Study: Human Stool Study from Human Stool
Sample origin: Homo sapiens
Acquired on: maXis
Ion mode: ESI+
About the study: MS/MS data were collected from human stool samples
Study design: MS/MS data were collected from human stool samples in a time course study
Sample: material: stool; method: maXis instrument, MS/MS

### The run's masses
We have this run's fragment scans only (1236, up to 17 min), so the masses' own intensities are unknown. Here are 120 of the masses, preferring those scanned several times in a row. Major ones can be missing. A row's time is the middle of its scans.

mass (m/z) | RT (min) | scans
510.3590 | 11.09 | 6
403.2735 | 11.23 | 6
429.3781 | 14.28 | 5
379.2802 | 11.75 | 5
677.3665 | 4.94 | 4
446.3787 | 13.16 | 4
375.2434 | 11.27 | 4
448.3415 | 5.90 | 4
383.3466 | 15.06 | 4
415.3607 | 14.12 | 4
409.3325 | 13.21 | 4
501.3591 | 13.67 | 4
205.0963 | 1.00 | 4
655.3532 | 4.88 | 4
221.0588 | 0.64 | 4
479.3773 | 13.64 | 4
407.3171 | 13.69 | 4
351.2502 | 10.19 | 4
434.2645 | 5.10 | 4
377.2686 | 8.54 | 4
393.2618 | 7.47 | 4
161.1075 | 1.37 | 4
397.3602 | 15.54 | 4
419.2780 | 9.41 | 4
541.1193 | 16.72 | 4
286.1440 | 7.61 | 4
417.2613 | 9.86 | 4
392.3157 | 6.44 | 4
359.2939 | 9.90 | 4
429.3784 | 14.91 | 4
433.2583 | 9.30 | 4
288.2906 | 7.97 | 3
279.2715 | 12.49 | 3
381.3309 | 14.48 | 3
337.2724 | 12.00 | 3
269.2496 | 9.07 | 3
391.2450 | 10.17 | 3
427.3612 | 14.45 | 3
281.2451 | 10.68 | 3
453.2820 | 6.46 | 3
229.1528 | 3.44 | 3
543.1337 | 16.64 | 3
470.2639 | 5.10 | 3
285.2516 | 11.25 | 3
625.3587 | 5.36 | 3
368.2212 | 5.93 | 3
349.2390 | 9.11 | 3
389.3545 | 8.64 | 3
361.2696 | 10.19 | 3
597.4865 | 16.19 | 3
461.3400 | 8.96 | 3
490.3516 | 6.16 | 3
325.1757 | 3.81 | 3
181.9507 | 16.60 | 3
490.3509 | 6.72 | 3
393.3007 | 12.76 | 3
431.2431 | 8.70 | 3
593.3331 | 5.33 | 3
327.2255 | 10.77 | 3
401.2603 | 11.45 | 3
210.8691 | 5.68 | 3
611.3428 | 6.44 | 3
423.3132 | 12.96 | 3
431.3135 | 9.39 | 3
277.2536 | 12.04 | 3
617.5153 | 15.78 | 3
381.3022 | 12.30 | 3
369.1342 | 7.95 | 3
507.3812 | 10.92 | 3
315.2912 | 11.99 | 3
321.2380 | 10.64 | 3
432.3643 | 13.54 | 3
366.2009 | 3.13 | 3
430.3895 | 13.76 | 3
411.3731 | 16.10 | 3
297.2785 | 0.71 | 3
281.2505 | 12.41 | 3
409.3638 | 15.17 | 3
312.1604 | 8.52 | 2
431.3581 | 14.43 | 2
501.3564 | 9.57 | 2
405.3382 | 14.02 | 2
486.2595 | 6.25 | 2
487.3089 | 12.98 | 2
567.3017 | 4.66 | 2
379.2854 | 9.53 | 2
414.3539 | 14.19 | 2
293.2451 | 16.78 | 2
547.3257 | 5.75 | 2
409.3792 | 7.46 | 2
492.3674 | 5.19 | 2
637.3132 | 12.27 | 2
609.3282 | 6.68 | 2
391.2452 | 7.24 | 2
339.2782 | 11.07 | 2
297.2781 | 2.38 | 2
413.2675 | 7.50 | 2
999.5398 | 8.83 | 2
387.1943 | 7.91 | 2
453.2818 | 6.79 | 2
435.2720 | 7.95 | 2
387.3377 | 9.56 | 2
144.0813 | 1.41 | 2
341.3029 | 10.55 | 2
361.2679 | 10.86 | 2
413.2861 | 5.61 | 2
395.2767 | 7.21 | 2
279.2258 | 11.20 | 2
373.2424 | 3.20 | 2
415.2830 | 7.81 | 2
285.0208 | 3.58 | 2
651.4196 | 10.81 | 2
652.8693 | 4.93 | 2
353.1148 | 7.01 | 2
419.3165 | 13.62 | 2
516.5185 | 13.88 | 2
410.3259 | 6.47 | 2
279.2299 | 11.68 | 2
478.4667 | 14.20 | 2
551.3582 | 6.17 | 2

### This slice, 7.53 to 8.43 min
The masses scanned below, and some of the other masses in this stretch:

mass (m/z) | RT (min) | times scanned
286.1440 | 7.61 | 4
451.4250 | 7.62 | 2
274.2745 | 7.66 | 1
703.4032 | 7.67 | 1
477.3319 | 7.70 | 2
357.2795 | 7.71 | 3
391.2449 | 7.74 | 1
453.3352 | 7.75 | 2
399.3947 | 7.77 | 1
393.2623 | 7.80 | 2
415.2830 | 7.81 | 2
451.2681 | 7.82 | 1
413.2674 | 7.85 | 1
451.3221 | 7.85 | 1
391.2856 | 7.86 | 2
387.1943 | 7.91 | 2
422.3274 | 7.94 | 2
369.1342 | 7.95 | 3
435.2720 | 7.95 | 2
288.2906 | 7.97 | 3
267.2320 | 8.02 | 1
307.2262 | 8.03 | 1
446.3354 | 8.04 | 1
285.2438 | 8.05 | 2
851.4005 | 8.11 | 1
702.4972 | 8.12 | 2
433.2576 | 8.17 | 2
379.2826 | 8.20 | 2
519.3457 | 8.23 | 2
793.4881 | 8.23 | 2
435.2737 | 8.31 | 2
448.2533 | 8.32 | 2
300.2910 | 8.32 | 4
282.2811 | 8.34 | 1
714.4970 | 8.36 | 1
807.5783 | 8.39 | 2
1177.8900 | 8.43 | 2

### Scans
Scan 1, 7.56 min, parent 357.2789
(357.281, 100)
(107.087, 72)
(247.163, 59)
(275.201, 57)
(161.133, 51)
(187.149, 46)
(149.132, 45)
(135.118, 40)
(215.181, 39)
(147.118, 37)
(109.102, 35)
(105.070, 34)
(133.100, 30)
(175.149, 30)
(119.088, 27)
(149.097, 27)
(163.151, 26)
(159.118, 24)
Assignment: By mass alone: 107.087 C8H11+. Formula candidates: C19H37N2O4+, score 0.10. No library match.

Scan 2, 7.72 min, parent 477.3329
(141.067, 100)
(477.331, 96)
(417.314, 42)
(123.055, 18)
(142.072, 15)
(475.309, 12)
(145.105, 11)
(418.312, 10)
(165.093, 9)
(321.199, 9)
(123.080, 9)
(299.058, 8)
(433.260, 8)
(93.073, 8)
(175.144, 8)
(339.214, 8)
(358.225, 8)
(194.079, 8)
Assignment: Best ion formula, uncertain: C27H45N2O5+. A better scan would help confirm this.
Peak formulas, by exact mass:
  m/z 123.055 C6H7N2O+
  m/z 123.080 C8H11O+
  m/z 141.067 C6H9N2O2+
  m/z 165.093 C10H13O2+
  m/z 175.144 C8H19N2O2+
  m/z 339.214 C19H31O5+
  m/z 417.314 C25H41N2O3+
  m/z 477.331 C27H45N2O5+ (precursor)

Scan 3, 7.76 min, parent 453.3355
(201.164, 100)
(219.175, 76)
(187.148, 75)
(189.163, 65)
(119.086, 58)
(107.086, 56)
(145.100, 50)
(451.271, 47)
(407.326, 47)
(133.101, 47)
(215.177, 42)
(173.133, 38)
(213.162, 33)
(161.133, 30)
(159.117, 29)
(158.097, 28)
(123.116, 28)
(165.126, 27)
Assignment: Best ion formula, uncertain: C30H45O3+.
Peak formulas, by exact mass:
  m/z 107.086 C8H11+
  m/z 119.086 C9H11+
  m/z 123.116 C9H15+
  m/z 133.101 C10H13+
  m/z 145.100 C11H13+
  m/z 159.117 C12H15+
  m/z 161.133 C12H17+
  m/z 165.126 C11H17O+
  m/z 173.133 C13H17+
  m/z 187.148 C14H19+
  m/z 189.163 C14H21+
  m/z 201.164 C15H21+
  m/z 213.162 C16H21+
  m/z 219.175 C15H23O+

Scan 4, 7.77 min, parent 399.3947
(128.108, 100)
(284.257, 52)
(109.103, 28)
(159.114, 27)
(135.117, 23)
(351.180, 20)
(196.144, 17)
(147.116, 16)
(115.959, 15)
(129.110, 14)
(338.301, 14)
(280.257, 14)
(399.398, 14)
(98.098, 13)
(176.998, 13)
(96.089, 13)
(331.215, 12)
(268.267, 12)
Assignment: By mass alone: 109.103 C8H13+, 98.098 C6H12N+. Formula candidates: C24H51N2O2+, score 0.34. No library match.

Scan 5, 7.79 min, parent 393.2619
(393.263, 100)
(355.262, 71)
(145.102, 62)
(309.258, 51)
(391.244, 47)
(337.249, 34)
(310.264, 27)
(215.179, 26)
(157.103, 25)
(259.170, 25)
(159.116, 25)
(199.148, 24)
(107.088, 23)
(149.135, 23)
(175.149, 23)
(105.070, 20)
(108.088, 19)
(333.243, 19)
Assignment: Neutral losses: C2H4O2 to 333.243. By mass alone: 107.088 C8H11+. Formula: undetermined. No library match.

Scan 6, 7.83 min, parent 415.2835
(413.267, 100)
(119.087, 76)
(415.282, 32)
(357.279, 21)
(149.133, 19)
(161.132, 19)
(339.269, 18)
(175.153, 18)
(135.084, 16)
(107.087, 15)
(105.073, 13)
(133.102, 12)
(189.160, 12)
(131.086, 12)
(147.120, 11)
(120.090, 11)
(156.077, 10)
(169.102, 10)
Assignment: Best ion formula, uncertain: C24H40NaO4+. Likely class: Steroids and steroid derivatives.
Peak formulas, by exact mass:
  m/z 107.087 C8H11+
  m/z 119.087 C9H11+
  m/z 131.086 C10H11+
  m/z 133.102 C10H13+
  m/z 149.133 C11H17+
  m/z 169.102 C13H13+
  m/z 415.282 C24H40NaO4+ (precursor)

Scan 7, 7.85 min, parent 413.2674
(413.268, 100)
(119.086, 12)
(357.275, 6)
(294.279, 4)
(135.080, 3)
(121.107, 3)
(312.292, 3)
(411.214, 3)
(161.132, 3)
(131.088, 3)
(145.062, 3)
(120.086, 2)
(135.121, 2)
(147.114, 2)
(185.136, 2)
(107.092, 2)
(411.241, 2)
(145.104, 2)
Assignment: Best ion formula, uncertain: C24H38NaO4+.

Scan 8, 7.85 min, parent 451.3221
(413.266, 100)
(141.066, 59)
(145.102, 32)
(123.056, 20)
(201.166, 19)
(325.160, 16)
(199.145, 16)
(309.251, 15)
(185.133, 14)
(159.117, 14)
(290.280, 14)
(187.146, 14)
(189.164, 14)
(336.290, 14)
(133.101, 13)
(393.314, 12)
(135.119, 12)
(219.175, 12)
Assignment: By mass alone: 135.119 C10H15+. Formula: undetermined. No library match.

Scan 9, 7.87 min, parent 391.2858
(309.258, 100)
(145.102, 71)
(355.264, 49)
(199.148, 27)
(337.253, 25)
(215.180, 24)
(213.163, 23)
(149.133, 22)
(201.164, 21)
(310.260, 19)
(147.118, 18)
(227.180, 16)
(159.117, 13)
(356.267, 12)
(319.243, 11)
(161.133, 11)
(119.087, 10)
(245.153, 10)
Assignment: Putatively 12-Ketolithocholic acid (C24H38O4, [M+H]+): CC(CCC(=O)O)C1CCC2C3CCC4CC(O)CCC4(C)C3CC(=O)C12C. Compound class: Steroids and steroid derivatives.
Peak formulas, by exact mass:
  m/z 119.087 C9H11+
  m/z 145.102 C11H13+
  m/z 147.118 C11H15+
  m/z 149.133 C11H17+
  m/z 159.117 C12H15+
  m/z 161.133 C12H17+
  m/z 199.148 C15H19+
  m/z 201.164 C15H21+
  m/z 213.163 C16H21+
  m/z 215.180 C16H23+
  m/z 227.180 C17H23+
  m/z 245.153 C16H21O2+
  m/z 309.258 C23H33+
  m/z 319.243 C24H31+
  m/z 337.253 C24H33O+
  m/z 355.264 C24H35O2+

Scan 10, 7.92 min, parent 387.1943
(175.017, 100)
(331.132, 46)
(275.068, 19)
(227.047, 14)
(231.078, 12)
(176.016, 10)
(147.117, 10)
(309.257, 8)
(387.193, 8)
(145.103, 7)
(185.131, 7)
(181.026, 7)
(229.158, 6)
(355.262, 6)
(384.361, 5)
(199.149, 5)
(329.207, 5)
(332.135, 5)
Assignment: Best ion formula, uncertain: C19H32O6P+.
Possible structures for C19H31O6P [M+H]+ (probability):
  CC(C)(C)c1ccc(OP2(=O)OCC(CO)(CO)CO2)c(C(C)(C)C)c1 (in silico) 18%
  other 82%
Peak formulas, by exact mass:
  m/z 145.103 C11H13+
  m/z 147.117 C11H15+
  m/z 181.026 C5H10O5P+
  m/z 185.131 C14H17+
  m/z 199.149 C15H19+
  m/z 227.047 C10H12O4P+
  m/z 229.158 C16H21O+
  m/z 231.078 C10H16O4P+
  m/z 275.068 C11H16O6P+
  m/z 331.132 C15H24O6P+
  m/z 387.193 C19H32O6P+ (precursor)

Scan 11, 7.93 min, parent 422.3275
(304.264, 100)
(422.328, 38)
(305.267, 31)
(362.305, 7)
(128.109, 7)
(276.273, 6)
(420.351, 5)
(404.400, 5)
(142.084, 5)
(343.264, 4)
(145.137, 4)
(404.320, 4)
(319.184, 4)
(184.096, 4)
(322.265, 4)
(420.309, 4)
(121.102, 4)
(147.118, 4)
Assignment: Best ion formula, uncertain: C25H44NO4+.
Peak formulas, by exact mass:
  m/z 128.109 C7H14NO+
  m/z 276.273 C19H34N+
  m/z 304.264 C20H34NO+
  m/z 343.264 C23H35O2+
  m/z 362.305 C23H40NO2+
  m/z 404.320 C25H42NO3+
  m/z 422.328 C25H44NO4+ (precursor)

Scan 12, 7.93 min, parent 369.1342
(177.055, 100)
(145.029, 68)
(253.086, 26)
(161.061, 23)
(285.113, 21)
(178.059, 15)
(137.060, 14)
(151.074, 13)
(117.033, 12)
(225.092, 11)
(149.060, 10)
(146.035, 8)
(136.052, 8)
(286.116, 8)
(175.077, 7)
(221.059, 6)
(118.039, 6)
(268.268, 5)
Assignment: C21H20O6, [M+H]+: curcumin or an isomer (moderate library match). COc1cc(C=CC(=O)CC(=O)C=Cc2ccc(O)c(OC)c2)ccc1O The isomer COc1cc(C=CC(=O)C=C(O)C=Cc2ccc(O)c(OC)c2)ccc1O fits about as well. (Diarylheptanoids).
Peak formulas, by exact mass:
  m/z 117.033 C8H5O+
  m/z 137.060 C8H9O2+
  m/z 145.029 C9H5O2+
  m/z 149.060 C9H9O2+
  m/z 151.074 C9H11O2+
  m/z 161.061 C10H9O2+
  m/z 175.077 C11H11O2+
  m/z 177.055 C10H9O3+
  m/z 221.059 C15H9O2+
  m/z 225.092 C15H13O2+
  m/z 253.086 C16H13O3+
  m/z 285.113 C17H17O4+

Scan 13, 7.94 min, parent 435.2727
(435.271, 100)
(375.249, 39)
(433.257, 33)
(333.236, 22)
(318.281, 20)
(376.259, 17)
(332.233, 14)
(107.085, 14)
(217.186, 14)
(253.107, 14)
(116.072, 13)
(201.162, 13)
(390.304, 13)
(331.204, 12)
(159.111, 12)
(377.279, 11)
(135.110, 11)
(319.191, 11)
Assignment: Neutral losses: C2H4O2 to 375.249. By mass alone: 116.072 C5H10NO2+. Formula: undetermined. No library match.

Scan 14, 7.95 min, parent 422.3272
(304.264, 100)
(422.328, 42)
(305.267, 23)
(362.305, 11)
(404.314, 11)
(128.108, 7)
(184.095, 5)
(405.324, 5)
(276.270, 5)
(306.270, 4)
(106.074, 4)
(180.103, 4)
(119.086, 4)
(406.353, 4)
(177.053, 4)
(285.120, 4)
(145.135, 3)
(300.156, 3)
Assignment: Best ion formula, uncertain: C25H44NO4+.
Peak formulas, by exact mass:
  m/z 128.108 C7H14NO+
  m/z 276.270 C19H34N+
  m/z 304.264 C20H34NO+
  m/z 362.305 C23H40NO2+
  m/z 404.314 C25H42NO3+

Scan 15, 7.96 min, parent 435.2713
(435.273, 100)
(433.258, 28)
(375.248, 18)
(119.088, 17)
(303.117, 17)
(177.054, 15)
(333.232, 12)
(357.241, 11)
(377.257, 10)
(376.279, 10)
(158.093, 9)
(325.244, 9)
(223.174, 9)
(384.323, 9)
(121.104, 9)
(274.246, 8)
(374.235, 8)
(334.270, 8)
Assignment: Neutral losses: C2H4O2 to 375.248. Formula: undetermined. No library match.

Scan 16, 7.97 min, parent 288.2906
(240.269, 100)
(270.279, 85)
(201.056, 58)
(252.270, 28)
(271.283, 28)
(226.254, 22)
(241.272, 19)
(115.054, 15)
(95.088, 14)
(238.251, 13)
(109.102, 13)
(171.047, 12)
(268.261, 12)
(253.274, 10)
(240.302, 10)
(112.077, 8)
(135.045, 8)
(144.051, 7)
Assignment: Composition C17H38NO2+; not identified further.
Peak formulas, by exact mass:
  m/z 95.088 C7H11+
  m/z 109.102 C8H13+
  m/z 226.254 C15H32N+
  m/z 240.269 C16H34N+
  m/z 252.270 C17H34N+
  m/z 270.279 C17H36NO+

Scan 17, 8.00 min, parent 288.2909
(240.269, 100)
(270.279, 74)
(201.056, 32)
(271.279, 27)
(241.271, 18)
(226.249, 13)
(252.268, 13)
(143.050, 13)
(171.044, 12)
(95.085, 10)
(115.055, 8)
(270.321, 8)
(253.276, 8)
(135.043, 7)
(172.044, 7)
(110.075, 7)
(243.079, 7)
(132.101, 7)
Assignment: Composition C17H38NO2+; not identified further.
Peak formulas, by exact mass:
  m/z 95.085 C7H11+
  m/z 132.101 C6H14NO2+
  m/z 240.269 C16H34N+
  m/z 252.268 C17H34N+
  m/z 270.279 C17H36NO+

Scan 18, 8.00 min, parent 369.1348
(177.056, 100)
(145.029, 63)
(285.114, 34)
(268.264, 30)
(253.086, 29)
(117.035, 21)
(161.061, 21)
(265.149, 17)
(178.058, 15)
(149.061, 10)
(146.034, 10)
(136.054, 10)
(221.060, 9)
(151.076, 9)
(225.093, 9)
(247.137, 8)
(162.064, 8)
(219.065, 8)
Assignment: Formula C21H20O6, ion [M+H]+. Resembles curcumin (COc1cc(C=CC(=O)CC(=O)C=Cc2ccc(O)c(OC)c2)ccc1O) but not peak for peak; possibly an isomer. Could also be COc1cc(C=CC(=O)C=C(O)C=Cc2ccc(O)c(OC)c2)ccc1O. (Phenylpropanoids and polyketides / Diarylheptanoids).
Peak formulas, by exact mass:
  m/z 117.035 C8H5O+
  m/z 145.029 C9H5O2+
  m/z 149.061 C9H9O2+
  m/z 151.076 C9H11O2+
  m/z 161.061 C10H9O2+
  m/z 177.056 C10H9O3+
  m/z 219.065 C12H11O4+
  m/z 221.060 C15H9O2+
  m/z 225.093 C15H13O2+
  m/z 253.086 C16H13O3+
  m/z 285.114 C17H17O4+

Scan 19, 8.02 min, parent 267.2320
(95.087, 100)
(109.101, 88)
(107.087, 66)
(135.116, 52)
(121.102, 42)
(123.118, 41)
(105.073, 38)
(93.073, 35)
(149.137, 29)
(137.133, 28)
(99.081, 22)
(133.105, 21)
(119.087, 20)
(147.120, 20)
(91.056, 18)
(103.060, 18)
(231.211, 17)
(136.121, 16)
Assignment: Composition C17H31O2+; not identified further.
Peak formulas, by exact mass:
  m/z 91.056 C7H7+
  m/z 95.087 C7H11+
  m/z 99.081 C6H11O+
  m/z 107.087 C8H11+
  m/z 109.101 C8H13+
  m/z 119.087 C9H11+
  m/z 121.102 C9H13+
  m/z 123.118 C9H15+
  m/z 135.116 C10H15+
  m/z 137.133 C10H17+
  m/z 231.211 C17H27+

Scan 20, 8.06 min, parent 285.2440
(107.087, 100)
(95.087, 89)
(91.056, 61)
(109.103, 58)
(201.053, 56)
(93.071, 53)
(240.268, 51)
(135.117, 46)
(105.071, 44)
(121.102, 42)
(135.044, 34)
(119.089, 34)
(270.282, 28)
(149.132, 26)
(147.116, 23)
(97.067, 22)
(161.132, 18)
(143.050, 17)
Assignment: Best ion formula, uncertain: C17H33O3+.
Peak formulas, by exact mass:
  m/z 91.056 C7H7+
  m/z 93.071 C7H9+
  m/z 95.087 C7H11+
  m/z 97.067 C6H9O+
  m/z 105.071 C8H9+
  m/z 107.087 C8H11+
  m/z 109.103 C8H13+
  m/z 121.102 C9H13+
  m/z 135.117 C10H15+
  m/z 147.116 C11H15+
  m/z 149.132 C11H17+

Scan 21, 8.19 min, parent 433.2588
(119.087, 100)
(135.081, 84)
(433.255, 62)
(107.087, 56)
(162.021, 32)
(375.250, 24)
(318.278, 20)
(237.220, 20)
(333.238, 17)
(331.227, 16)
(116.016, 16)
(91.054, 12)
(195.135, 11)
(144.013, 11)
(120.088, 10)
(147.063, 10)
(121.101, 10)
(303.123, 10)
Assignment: By mass alone: 107.087 C8H11+. Formula: undetermined. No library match.

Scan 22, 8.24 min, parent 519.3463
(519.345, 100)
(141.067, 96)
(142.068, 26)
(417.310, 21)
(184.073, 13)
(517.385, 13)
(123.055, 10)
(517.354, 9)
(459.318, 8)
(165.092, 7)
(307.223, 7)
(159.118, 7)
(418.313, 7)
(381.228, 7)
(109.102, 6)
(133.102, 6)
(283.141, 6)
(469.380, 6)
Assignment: By mass alone: 133.102 C10H13+. Formula candidates: C26H51N2O6S+, score 0.13. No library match.

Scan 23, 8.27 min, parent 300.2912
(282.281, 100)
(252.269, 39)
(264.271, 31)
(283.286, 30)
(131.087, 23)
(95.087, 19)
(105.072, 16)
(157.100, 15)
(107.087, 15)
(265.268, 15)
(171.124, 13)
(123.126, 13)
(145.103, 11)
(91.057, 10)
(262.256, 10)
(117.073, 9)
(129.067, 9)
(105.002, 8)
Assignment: Composition C18H38NO2+; not identified further.
Peak formulas, by exact mass:
  m/z 95.087 C7H11+
  m/z 107.087 C8H11+
  m/z 252.269 C17H34N+
  m/z 264.271 C18H34N+
  m/z 282.281 C18H36NO+

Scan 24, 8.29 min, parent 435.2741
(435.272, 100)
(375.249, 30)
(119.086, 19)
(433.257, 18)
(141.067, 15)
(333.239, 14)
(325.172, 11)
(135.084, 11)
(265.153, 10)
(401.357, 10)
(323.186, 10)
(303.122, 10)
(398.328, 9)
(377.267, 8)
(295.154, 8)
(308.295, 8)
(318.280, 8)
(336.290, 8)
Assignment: Best ion formula, uncertain: C23H40NaO6+. A better scan would help confirm this.

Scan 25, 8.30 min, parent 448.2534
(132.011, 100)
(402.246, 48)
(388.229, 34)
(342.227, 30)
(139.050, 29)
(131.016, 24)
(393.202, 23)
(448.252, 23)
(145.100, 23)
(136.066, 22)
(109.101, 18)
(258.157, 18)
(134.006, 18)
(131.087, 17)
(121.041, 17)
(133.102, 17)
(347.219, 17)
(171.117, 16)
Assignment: Neutral losses: CH2O2 to 402.246, C2H4O2 to 388.229. Formula: undetermined. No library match.

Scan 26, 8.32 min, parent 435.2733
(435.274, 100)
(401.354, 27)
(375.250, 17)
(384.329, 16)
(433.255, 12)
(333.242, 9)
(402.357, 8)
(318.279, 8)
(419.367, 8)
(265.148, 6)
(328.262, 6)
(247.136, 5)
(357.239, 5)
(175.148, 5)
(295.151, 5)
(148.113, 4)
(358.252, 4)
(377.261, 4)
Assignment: Best ion formula, uncertain: C23H40NaO6+. A better scan would help confirm this.

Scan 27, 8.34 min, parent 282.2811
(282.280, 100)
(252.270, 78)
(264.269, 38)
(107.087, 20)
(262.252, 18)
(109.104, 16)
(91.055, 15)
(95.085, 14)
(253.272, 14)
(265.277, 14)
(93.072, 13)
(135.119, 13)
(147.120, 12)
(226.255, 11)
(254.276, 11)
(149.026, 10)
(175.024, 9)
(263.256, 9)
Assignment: Composition C18H36NO+; not identified further.
Peak formulas, by exact mass:
  m/z 91.055 C7H7+
  m/z 93.072 C7H9+
  m/z 95.085 C7H11+
  m/z 107.087 C8H11+
  m/z 135.119 C10H15+
  m/z 226.255 C15H32N+
  m/z 252.270 C17H34N+
  m/z 264.269 C18H34N+
  m/z 282.280 C18H36NO+ (precursor)

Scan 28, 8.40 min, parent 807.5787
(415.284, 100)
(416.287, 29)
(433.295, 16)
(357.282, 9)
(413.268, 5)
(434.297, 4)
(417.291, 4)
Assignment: Composition C48H80NaO8+; not identified further. Likely class: Steroids and steroid derivatives.
Peak formulas, by exact mass:
  m/z 357.282 C24H37O2+

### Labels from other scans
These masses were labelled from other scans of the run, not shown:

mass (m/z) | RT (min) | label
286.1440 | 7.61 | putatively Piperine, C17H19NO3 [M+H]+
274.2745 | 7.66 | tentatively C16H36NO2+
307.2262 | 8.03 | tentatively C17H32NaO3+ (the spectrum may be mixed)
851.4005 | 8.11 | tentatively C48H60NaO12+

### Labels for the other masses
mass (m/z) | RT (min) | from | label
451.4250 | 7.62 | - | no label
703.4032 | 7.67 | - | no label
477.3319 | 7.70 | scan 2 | tentatively C27H45N2O5+
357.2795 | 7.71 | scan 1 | no label
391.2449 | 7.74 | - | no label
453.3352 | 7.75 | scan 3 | tentatively C30H45O3+
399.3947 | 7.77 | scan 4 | no label
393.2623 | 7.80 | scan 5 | no label
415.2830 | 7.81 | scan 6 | tentatively C24H40NaO4+
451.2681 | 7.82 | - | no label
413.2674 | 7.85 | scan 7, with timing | probably [M+Na]+ of the molecule that gives 391.2856 (putatively 12-Ketolithocholic acid)
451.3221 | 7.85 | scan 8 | no label
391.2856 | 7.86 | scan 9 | putatively 12-Ketolithocholic acid, C24H38O4 [M+H]+
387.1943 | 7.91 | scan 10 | tentatively C19H32O6P+
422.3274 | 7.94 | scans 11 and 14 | tentatively C25H44NO4+
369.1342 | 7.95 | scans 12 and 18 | tentatively curcumin or an isomer, C21H20O6 [M+H]+
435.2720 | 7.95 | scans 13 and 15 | no label
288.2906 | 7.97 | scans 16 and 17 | C17H38NO2+
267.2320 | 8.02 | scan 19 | C17H31O2+
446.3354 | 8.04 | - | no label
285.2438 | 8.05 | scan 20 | tentatively C17H33O3+
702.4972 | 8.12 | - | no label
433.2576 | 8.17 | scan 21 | no label
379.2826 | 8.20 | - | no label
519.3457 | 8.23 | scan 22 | no label
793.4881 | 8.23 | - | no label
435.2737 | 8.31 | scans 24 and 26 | tentatively C23H40NaO6+
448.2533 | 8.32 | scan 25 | no label
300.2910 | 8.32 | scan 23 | C18H38NO2+
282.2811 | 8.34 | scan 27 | C18H36NO+
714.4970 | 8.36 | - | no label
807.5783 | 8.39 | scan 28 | C48H80NaO8+
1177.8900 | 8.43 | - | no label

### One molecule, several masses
- At 7.86 min, 2 masses probably come from one molecule, putatively 12-Ketolithocholic acid (C24H38O4): 391.2856 [M+H]+ and 413.2674 [M+Na]+.